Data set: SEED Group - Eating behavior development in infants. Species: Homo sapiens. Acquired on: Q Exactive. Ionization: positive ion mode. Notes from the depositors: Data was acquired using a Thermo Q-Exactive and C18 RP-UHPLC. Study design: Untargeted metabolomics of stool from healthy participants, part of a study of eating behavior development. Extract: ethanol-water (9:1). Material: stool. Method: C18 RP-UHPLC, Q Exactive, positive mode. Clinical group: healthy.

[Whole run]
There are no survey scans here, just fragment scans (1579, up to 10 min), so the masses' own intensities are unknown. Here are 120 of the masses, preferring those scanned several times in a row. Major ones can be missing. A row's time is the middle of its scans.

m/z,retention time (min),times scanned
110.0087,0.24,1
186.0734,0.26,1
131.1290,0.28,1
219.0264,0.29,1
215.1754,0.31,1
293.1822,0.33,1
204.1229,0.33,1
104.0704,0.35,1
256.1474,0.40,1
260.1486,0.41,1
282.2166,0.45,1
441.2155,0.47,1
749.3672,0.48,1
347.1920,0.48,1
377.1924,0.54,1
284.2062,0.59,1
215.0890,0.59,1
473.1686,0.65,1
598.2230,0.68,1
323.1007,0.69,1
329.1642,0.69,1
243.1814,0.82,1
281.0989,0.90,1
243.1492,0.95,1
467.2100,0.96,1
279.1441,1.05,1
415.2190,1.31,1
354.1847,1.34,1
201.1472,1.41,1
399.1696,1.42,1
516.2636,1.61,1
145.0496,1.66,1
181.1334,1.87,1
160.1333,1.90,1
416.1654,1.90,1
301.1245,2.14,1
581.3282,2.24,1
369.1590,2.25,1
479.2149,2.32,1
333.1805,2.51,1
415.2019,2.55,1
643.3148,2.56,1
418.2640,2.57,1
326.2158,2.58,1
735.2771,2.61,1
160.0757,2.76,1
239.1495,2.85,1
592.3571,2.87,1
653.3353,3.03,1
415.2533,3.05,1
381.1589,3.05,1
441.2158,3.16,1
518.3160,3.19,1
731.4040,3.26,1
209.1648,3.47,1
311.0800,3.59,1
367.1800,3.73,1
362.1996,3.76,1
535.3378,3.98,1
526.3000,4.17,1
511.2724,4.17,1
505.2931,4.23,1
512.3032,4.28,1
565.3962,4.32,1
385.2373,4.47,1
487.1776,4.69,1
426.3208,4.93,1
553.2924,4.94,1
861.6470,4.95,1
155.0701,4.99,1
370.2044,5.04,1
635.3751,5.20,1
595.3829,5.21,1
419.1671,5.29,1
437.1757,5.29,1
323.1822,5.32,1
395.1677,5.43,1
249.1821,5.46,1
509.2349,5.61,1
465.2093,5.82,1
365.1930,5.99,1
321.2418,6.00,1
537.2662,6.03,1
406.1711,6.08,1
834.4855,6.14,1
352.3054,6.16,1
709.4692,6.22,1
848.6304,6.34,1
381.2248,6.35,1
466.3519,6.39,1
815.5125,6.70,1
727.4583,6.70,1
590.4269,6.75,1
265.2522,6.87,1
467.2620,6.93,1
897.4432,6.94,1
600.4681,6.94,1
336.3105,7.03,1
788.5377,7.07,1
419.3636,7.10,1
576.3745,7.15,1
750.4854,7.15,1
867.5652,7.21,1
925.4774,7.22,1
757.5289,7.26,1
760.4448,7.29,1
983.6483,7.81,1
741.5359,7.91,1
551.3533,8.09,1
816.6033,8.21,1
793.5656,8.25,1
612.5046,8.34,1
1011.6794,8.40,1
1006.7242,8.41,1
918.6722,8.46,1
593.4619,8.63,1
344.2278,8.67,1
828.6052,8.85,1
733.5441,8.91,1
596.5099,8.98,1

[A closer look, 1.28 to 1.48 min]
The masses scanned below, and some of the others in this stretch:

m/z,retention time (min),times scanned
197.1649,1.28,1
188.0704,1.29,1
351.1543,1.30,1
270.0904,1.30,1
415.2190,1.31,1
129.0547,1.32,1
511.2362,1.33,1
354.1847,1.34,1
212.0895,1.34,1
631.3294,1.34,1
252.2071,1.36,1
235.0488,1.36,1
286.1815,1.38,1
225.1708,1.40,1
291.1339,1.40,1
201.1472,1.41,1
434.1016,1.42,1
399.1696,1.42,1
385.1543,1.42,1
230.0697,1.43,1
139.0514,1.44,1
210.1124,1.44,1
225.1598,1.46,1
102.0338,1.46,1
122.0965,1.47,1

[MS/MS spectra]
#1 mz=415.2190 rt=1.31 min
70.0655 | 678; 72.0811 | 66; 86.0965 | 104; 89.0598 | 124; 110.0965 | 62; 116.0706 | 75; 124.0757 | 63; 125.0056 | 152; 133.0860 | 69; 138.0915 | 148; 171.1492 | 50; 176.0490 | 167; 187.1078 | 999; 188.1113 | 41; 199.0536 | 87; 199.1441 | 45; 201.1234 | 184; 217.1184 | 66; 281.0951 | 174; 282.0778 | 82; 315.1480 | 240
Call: Likely formula C18H30N4O7 ([M+H]+, ion C18H31N4O7+). Confidence 0.88.
Fragment ions:
  70.0655: C4H8N+
  72.0811: C4H10N+
  86.0965: C5H12N+
  89.0598: C4H9O2+
  110.0965: C7H12N+
  116.0706: C5H10NO2+
  124.0757: C7H10NO+
  138.0915: C8H12NO+
  171.1492: C9H19N2O+
  187.1078: C8H15N2O3+
  199.1441: C10H19N2O2+
  201.1234: C9H17N2O3+
  217.1184: C9H17N2O4+

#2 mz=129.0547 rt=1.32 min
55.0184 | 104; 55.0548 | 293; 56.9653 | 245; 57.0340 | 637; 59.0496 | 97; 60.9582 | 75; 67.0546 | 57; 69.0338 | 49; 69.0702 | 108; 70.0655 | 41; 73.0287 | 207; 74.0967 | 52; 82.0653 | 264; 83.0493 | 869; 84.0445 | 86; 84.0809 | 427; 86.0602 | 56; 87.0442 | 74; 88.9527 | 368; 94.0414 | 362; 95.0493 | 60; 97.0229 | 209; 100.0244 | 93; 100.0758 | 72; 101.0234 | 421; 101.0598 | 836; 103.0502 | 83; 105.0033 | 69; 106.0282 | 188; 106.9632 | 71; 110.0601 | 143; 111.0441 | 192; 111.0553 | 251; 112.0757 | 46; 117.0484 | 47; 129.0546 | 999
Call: Mass differences fit CO to 101.0598, C2H4 to 101.0234, CH2O2 to 83.0493, C2H2O3 to 55.0548. Low-mass fragments fit 111.0441 C6H7O2+, 101.0598 C5H9O2+, 101.0234 C4H5O3+, 95.0493 C6H7O+, 87.0442 C4H7O2+, 84.0445 C4H6NO+, 83.0493 C5H7O+, 73.0287 C3H5O2+, 69.0702 C5H9+, 69.0338 C4H5O+, 67.0546 C5H7+, 59.0496 C3H7O+, 57.0340 C3H5O+, 55.0548 C4H7+, 55.0184 C3H3O+.

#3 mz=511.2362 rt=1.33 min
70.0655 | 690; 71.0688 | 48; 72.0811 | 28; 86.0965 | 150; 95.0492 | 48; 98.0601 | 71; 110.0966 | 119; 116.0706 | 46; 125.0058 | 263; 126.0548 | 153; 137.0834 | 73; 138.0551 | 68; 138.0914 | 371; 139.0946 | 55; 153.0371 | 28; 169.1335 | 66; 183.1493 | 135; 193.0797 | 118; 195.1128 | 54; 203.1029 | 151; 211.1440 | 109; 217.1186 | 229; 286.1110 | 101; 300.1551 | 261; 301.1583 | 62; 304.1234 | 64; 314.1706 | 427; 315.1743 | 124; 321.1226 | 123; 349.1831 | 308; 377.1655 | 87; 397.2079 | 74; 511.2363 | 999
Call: Mass differences fit C6H10O5 to 349.1831. Low-mass fragments fit 169.1335 C9H17N2O+, 138.0914 C8H12NO+, 138.0551 C7H8NO2+, 126.0548 C6H8NO2+, 116.0706 C5H10NO2+, 110.0966 C7H12N+, 98.0601 C5H8NO+, 95.0492 C6H7O+, 86.0965 C5H12N+, 70.0655 C4H8N+.

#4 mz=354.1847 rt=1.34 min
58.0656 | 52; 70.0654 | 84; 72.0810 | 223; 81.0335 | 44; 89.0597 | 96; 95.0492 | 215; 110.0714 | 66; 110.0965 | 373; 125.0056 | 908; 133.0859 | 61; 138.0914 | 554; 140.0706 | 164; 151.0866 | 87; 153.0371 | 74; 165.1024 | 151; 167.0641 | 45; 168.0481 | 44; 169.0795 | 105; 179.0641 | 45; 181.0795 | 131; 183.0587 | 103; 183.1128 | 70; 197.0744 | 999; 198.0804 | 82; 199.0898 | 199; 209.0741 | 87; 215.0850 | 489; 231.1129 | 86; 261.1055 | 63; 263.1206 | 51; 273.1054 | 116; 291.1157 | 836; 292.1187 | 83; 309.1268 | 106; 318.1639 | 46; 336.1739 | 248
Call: Ion formula probably C17H28N3O3S+. Confidence 0.76.
Fragment ions:
  58.0656: C3H8N+
  70.0654: C4H8N+
  72.0810: C4H10N+
  81.0335: C5H5O+
  95.0492: C6H7O+
  110.0714: C5H8N3+
  110.0965: C7H12N+
  125.0056: C6H5OS+
  138.0914: C8H12NO+
  140.0706: C7H10NO2+
  151.0866: C8H11N2O+
  153.0371: C8H9OS+
  165.1024: C9H13N2O+
  167.0641: C8H11N2S+
  168.0481: C8H10NOS+
  169.0795: C8H13N2S+
  179.0641: C9H11N2S+
  181.0795: C9H13N2S+
  183.0587: C8H11N2OS+
  183.1128: C9H15N2O2+
  197.0744: C9H13N2OS+
  199.0898: C9H15N2OS+
  209.0741: C10H13N2OS+
  215.0850: C9H15N2O2S+
  231.1129: C13H15N2O2+
  261.1055: C14H17N2OS+
  263.1206: C14H19N2OS+ (C3H9NO2 lost)
  273.1054: C15H17N2OS+
  291.1157: C15H19N2O2S+
  309.1268: C15H21N2O3S+ (C2H7N lost)
  318.1639: C17H24N3OS+ (2 H2O lost)
  336.1739: C17H26N3O2S+ (H2O lost)

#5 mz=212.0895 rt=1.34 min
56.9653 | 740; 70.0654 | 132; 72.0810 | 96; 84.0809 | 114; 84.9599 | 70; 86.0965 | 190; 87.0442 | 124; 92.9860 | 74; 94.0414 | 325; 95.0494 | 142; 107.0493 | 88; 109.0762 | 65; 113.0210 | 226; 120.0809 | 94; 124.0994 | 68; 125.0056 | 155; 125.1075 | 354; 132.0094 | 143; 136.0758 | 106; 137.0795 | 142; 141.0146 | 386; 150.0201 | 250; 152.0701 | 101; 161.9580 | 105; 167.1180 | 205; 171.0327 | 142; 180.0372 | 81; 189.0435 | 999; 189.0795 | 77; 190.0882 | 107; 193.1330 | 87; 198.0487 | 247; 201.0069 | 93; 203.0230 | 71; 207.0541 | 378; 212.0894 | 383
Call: The ion is C8H15NNaO4+. Another ion of the same compound would help confirm this. Some main peaks are unassigned, so the spectrum may be mixed.

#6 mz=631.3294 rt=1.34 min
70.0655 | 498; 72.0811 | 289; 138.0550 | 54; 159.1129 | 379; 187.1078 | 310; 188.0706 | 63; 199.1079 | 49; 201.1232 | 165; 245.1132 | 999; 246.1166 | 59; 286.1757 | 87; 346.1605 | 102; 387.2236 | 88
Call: Likely formula C27H46N6O11 ([M+H]+, ion C27H47N6O11+). Confidence 0.99.
Fragment ions:
  70.0655: C4H8N+
  72.0811: C4H10N+
  138.0550: C7H8NO2+
  159.1129: C7H15N2O2+
  187.1078: C8H15N2O3+
  188.0706: C11H10NO2+
  199.1079: C9H15N2O3+
  201.1232: C9H17N2O3+
  245.1132: C10H17N2O5+
  286.1757: C13H24N3O4+

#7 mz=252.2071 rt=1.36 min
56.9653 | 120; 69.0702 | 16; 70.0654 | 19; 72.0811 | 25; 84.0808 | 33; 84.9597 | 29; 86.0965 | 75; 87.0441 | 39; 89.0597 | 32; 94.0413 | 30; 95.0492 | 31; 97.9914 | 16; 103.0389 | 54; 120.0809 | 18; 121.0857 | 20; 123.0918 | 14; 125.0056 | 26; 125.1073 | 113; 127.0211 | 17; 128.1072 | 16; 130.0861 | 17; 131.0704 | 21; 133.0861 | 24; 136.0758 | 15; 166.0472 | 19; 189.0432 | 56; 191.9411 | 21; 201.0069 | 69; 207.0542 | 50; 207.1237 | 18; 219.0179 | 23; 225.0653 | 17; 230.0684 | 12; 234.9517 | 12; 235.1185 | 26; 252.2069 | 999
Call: Low-mass fragments fit 136.0758 C8H10NO+, 128.1072 C7H14NO+, 125.1073 C7H13N2+, 123.0918 C7H11N2+, 120.0809 C8H10N+, 95.0492 C6H7O+, 86.0965 C5H12N+, 84.0808 C5H10N+, 72.0811 C4H10N+, 70.0654 C4H8N+, 69.0702 C5H9+.

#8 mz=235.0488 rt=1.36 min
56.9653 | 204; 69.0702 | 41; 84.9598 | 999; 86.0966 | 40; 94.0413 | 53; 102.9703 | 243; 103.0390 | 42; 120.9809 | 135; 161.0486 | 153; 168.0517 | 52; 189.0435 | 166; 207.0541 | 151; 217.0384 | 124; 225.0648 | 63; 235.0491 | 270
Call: Probably not a sample metabolite as such: calcium adduct ion, CaC7H15O6+. Confidence 0.77.

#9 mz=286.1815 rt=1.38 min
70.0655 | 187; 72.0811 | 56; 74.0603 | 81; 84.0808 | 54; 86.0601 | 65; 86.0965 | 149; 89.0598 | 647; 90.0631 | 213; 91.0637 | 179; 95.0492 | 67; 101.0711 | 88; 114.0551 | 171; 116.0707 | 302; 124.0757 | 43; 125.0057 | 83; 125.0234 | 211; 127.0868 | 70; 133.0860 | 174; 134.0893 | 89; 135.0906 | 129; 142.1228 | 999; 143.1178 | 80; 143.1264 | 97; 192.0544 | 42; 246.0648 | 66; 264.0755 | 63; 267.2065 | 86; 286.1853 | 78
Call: Low-mass fragments fit 142.1228 C8H16NO+, 116.0707 C5H10NO2+, 114.0551 C5H8NO2+, 95.0492 C6H7O+, 89.0598 C4H9O2+, 86.0965 C5H12N+, 86.0601 C4H8NO+, 84.0808 C5H10N+, 74.0603 C3H8NO+, 72.0811 C4H10N+, 70.0655 C4H8N+.

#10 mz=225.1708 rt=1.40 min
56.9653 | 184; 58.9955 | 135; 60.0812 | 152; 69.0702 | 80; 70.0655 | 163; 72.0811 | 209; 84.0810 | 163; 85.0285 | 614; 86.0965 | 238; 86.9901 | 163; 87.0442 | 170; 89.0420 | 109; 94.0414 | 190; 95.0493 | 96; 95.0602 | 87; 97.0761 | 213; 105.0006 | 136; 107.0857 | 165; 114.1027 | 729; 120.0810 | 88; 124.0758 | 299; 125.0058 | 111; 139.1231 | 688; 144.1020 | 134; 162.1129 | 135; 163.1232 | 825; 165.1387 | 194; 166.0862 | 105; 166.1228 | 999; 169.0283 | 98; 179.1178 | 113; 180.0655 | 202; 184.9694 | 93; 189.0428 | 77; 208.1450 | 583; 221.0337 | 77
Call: Likely formula C11H20N4O ([M+H]+, ion C11H21N4O+). Confidence 0.78.
Fragment ions:
  60.0812: C3H10N+
  69.0702: C5H9+
  70.0655: C4H8N+
  72.0811: C4H10N+
  84.0810: C5H10N+
  86.0965: C5H12N+
  94.0414: C6H6O+•
  95.0493: C6H7O+
  95.0602: C5H7N2+
  97.0761: C5H9N2+
  107.0857: C8H11+
  114.1027: C5H12N3+
  120.0810: C8H10N+
  124.0758: C7H10NO+
  139.1231: C8H15N2+ (C3H6N2O lost)
  163.1232: C10H15N2+ (CH6N2O lost)
  165.1387: C10H17N2+ (CH4N2O lost)
  166.1228: C10H16NO+ (CH5N3 lost)
  179.1178: C10H15N2O+ (CH6N2 lost)
  208.1450: C11H18N3O+ (NH3 lost)

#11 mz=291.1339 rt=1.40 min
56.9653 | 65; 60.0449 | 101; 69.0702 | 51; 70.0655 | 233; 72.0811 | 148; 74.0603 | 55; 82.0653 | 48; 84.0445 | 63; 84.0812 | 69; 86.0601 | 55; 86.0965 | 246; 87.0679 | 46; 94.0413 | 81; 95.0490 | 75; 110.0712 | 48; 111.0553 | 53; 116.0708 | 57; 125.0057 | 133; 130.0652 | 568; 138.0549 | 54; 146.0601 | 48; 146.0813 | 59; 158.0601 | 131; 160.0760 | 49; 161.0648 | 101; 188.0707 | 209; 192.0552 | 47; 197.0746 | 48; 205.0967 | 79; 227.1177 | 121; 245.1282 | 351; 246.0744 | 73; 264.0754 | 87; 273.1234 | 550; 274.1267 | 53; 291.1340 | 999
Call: Likely formula C15H18N2O4 ([M+H]+, ion C15H19N2O4+). Confidence 0.94.
Fragment ions:
  60.0449: C2H6NO+
  69.0702: C5H9+
  70.0655: C4H8N+
  72.0811: C4H10N+
  74.0603: C3H8NO+
  82.0653: C5H8N+
  84.0445: C4H6NO+
  84.0812: C5H10N+
  86.0601: C4H8NO+
  86.0965: C5H12N+
  94.0413: C6H6O+•
  95.0490: C6H7O+
  111.0553: C5H7N2O+
  116.0708: C5H10NO2+
  130.0652: C9H8N+
  138.0549: C7H8NO2+
  146.0601: C9H8NO+
  146.0813: C6H12NO3+
  158.0601: C10H8NO+
  160.0760: C10H10NO+
  188.0707: C11H10NO2+
  205.0967: C11H13N2O2+ (C4H6O2 lost)
  227.1177: C14H15N2O+ (CH2O2 + H2O lost)
  245.1282: C14H17N2O2+ (CH2O2 lost)
  273.1234: C15H17N2O3+ (H2O lost)
  291.1340: C15H19N2O4+ (precursor)

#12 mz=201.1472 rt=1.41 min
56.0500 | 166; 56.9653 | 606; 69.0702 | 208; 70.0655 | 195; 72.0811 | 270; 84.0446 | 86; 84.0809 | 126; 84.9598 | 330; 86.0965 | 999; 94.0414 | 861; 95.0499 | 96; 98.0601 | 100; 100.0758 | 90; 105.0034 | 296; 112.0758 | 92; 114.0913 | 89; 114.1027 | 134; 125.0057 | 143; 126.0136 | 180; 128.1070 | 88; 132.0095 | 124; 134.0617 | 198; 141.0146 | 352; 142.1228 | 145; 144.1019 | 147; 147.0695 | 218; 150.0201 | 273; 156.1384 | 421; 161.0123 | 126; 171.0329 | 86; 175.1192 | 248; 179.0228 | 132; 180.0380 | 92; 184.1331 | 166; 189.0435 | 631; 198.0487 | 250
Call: Low-mass fragments fit 156.1384 C9H18NO+, 144.1019 C7H14NO2+, 142.1228 C8H16NO+, 128.1070 C7H14NO+, 114.1027 C5H12N3+, 69.0702 C5H9+.

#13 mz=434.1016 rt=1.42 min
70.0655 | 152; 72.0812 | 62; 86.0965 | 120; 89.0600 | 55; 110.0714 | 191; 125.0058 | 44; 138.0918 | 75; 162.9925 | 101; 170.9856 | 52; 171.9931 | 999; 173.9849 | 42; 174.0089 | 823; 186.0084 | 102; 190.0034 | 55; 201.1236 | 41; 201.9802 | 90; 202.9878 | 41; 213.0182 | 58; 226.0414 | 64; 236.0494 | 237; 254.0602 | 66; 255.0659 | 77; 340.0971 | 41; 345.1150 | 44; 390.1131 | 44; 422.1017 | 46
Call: Ranked ion formulas (unconfirmed): C19H20N3O7S+, score 0.83. Top candidate: [M+H]+ of C19H19N3O7S. Under C19H20N3O7S+: assigned ions: 390.1131 C18H20N3O5S+, 255.0659 C15H11O4+, 201.9802 C6H4NO5S+, 173.9849 C5H4NO4S+, 170.9856 C5H3N2O3S+, 138.0918 C8H12NO+, 125.0058 C6H5OS+, 110.0714 C5H8N3+, 89.0600 C4H9O2+, 86.0965 C5H12N+, 72.0812 C4H10N+, 70.0655 C4H8N+.

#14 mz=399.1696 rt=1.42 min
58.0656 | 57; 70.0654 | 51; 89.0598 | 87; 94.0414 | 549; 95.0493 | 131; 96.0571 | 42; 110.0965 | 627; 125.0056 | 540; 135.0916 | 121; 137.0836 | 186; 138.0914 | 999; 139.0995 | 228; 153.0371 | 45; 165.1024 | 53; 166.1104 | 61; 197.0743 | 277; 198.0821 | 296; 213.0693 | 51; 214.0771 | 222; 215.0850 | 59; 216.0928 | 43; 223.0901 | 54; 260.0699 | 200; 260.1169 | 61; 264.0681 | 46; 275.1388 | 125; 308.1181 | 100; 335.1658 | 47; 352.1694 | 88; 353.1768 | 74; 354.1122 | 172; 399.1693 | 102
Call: Likely formula C17H26N4O5S ([M+H]+, ion C17H27N4O5S+). This scan alone may not settle the call. Confidence 0.84.
Fragment ions:
  58.0656: C3H8N+
  70.0654: C4H8N+
  94.0414: C6H6O+•
  95.0493: C6H7O+
  110.0965: C7H12N+
  125.0056: C6H5OS+
  135.0916: C8H11N2+
  137.0836: C8H11NO+•
  138.0914: C8H12NO+
  153.0371: C8H9OS+
  165.1024: C9H13N2O+
  197.0743: C9H13N2OS+
  198.0821: C9H14N2OS+•
  223.0901: C11H15N2OS+
  260.0699: C9H14N3O4S+
  264.0681: C13H14NO3S+
  275.1388: C15H19N2O3+
  308.1181: C15H20N2O3S+•
  354.1122: C15H20N3O5S+ (C2H7N lost)
  399.1693: C17H27N4O5S+ (precursor)

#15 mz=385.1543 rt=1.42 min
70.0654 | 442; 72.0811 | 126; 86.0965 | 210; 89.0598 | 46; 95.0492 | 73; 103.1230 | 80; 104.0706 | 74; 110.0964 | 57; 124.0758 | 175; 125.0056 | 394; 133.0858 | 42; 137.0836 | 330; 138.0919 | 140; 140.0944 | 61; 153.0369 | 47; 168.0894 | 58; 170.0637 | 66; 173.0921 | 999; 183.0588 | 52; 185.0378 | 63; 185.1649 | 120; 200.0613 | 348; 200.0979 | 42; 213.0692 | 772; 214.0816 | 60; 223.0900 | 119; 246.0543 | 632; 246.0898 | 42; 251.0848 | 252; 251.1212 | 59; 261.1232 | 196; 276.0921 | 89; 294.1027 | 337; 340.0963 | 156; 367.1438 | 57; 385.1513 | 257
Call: Mass differences fit C2H7N to 340.0963. Ranked ion formulas (unconfirmed): C24H21N2O3+, score 0.80; C16H25N4O5S+, score 0.08. Top candidate: [M+H]+ of C24H20N2O3. Under C24H21N2O3+: fragment formulas: 367.1438 C24H19N2O2+, 340.0963 C22H14NO3+, 251.0848 C20H11+, 213.0692 C17H9+, 138.0919 C8H12NO+, 124.0758 C7H10NO+, 110.0964 C7H12N+, 104.0706 C4H10NO2+, 95.0492 C6H7O+, 72.0811 C4H10N+, 70.0654 C4H8N+.

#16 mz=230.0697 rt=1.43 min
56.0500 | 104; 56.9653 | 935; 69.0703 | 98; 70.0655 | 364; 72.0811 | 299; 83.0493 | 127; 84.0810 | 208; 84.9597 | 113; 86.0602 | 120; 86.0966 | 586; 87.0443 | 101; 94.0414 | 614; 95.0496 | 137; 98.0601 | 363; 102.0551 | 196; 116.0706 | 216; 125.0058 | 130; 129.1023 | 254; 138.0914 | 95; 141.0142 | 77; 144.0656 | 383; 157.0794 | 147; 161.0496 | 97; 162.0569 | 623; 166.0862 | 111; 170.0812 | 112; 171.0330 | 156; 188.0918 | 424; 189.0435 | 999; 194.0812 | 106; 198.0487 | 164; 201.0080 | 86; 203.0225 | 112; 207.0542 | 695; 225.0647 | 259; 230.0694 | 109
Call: Low-mass fragments fit 138.0914 C8H12NO+, 129.1023 C6H13N2O+, 116.0706 C5H10NO2+, 102.0551 C4H8NO2+, 98.0601 C5H8NO+, 95.0496 C6H7O+, 87.0443 C4H7O2+, 86.0966 C5H12N+, 86.0602 C4H8NO+, 84.0810 C5H10N+, 83.0493 C5H7O+, 72.0811 C4H10N+, 70.0655 C4H8N+, 69.0703 C5H9+, 56.0500 C3H6N+.

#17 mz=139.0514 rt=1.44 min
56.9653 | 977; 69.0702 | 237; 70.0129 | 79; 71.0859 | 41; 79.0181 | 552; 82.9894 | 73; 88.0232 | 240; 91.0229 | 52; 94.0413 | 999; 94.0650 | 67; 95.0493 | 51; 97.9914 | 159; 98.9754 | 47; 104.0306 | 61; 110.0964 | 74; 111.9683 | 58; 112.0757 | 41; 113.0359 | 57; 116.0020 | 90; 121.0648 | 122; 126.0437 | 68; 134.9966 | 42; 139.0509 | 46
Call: Low-mass fragments fit 95.0493 C6H7O+, 79.0181 C5H3O+.

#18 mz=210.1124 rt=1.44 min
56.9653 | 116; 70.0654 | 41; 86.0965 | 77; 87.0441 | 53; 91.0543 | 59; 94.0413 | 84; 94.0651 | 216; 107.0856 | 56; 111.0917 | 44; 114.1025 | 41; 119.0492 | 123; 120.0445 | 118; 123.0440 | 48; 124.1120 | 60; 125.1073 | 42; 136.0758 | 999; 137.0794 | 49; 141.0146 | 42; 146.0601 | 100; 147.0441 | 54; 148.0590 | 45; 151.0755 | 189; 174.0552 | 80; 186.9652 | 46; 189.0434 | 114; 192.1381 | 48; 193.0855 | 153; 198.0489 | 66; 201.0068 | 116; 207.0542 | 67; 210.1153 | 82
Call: Likely Tyrosine ethyl ester, CCOC(=O)C(N)Cc1ccc(O)cc1 (C11H15NO3, [M+H]+). Confidence 0.80.
Fragment ions:
  70.0654: C4H8N+
  86.0965: C5H12N+
  87.0441: C4H7O2+
  91.0543: C7H7+ benzyl/tropylium
  94.0651: C6H8N+
  107.0856: C8H11+
  119.0492: C8H7O+ (C3H9NO2 lost)
  120.0445: C7H6NO+ (C4H10O2 lost)
  123.0440: C7H7O2+ (C4H9NO lost)
  124.1120: C8H14N+ (C3H2O3 lost)
  136.0758: C8H10NO+ tyrosine immonium
  146.0601: C9H8NO+
  147.0441: C9H7O2+
  151.0755: C9H11O2+ (C2H5NO lost)
  193.0855: C11H13O3+ (NH3 lost)
Structure candidates for C11H15NO3 [M+H]+, most likely first:
  Tyrosine ethyl ester, CCOC(=O)C(N)Cc1ccc(O)cc1: 0.80
  none of these: 0.20

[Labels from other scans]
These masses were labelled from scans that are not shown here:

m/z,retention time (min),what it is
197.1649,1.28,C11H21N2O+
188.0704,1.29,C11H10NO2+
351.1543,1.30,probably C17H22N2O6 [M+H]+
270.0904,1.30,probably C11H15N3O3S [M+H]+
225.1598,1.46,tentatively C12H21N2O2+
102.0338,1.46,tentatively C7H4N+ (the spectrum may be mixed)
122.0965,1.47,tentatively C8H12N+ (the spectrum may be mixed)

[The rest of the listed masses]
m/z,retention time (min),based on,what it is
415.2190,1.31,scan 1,probably C18H30N4O7 [M+H]+
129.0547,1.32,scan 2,unassigned
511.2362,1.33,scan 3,unassigned
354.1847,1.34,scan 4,tentatively C17H28N3O3S+
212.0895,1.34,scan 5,probably C8H15NNaO4+ (the spectrum may be mixed)
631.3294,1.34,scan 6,probably C27H46N6O11 [M+H]+
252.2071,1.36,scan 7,unassigned
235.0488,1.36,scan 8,probably a calcium adduct ion
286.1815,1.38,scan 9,unassigned
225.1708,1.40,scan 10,probably C11H20N4O [M+H]+
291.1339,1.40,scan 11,probably C15H18N2O4 [M+H]+
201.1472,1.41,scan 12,unassigned
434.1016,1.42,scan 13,unassigned
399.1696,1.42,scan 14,probably C17H26N4O5S [M+H]+
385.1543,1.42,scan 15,unassigned
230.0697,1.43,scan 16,unassigned
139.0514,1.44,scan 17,unassigned
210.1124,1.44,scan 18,"likely Tyrosine ethyl ester, C11H15NO3 [M+H]+"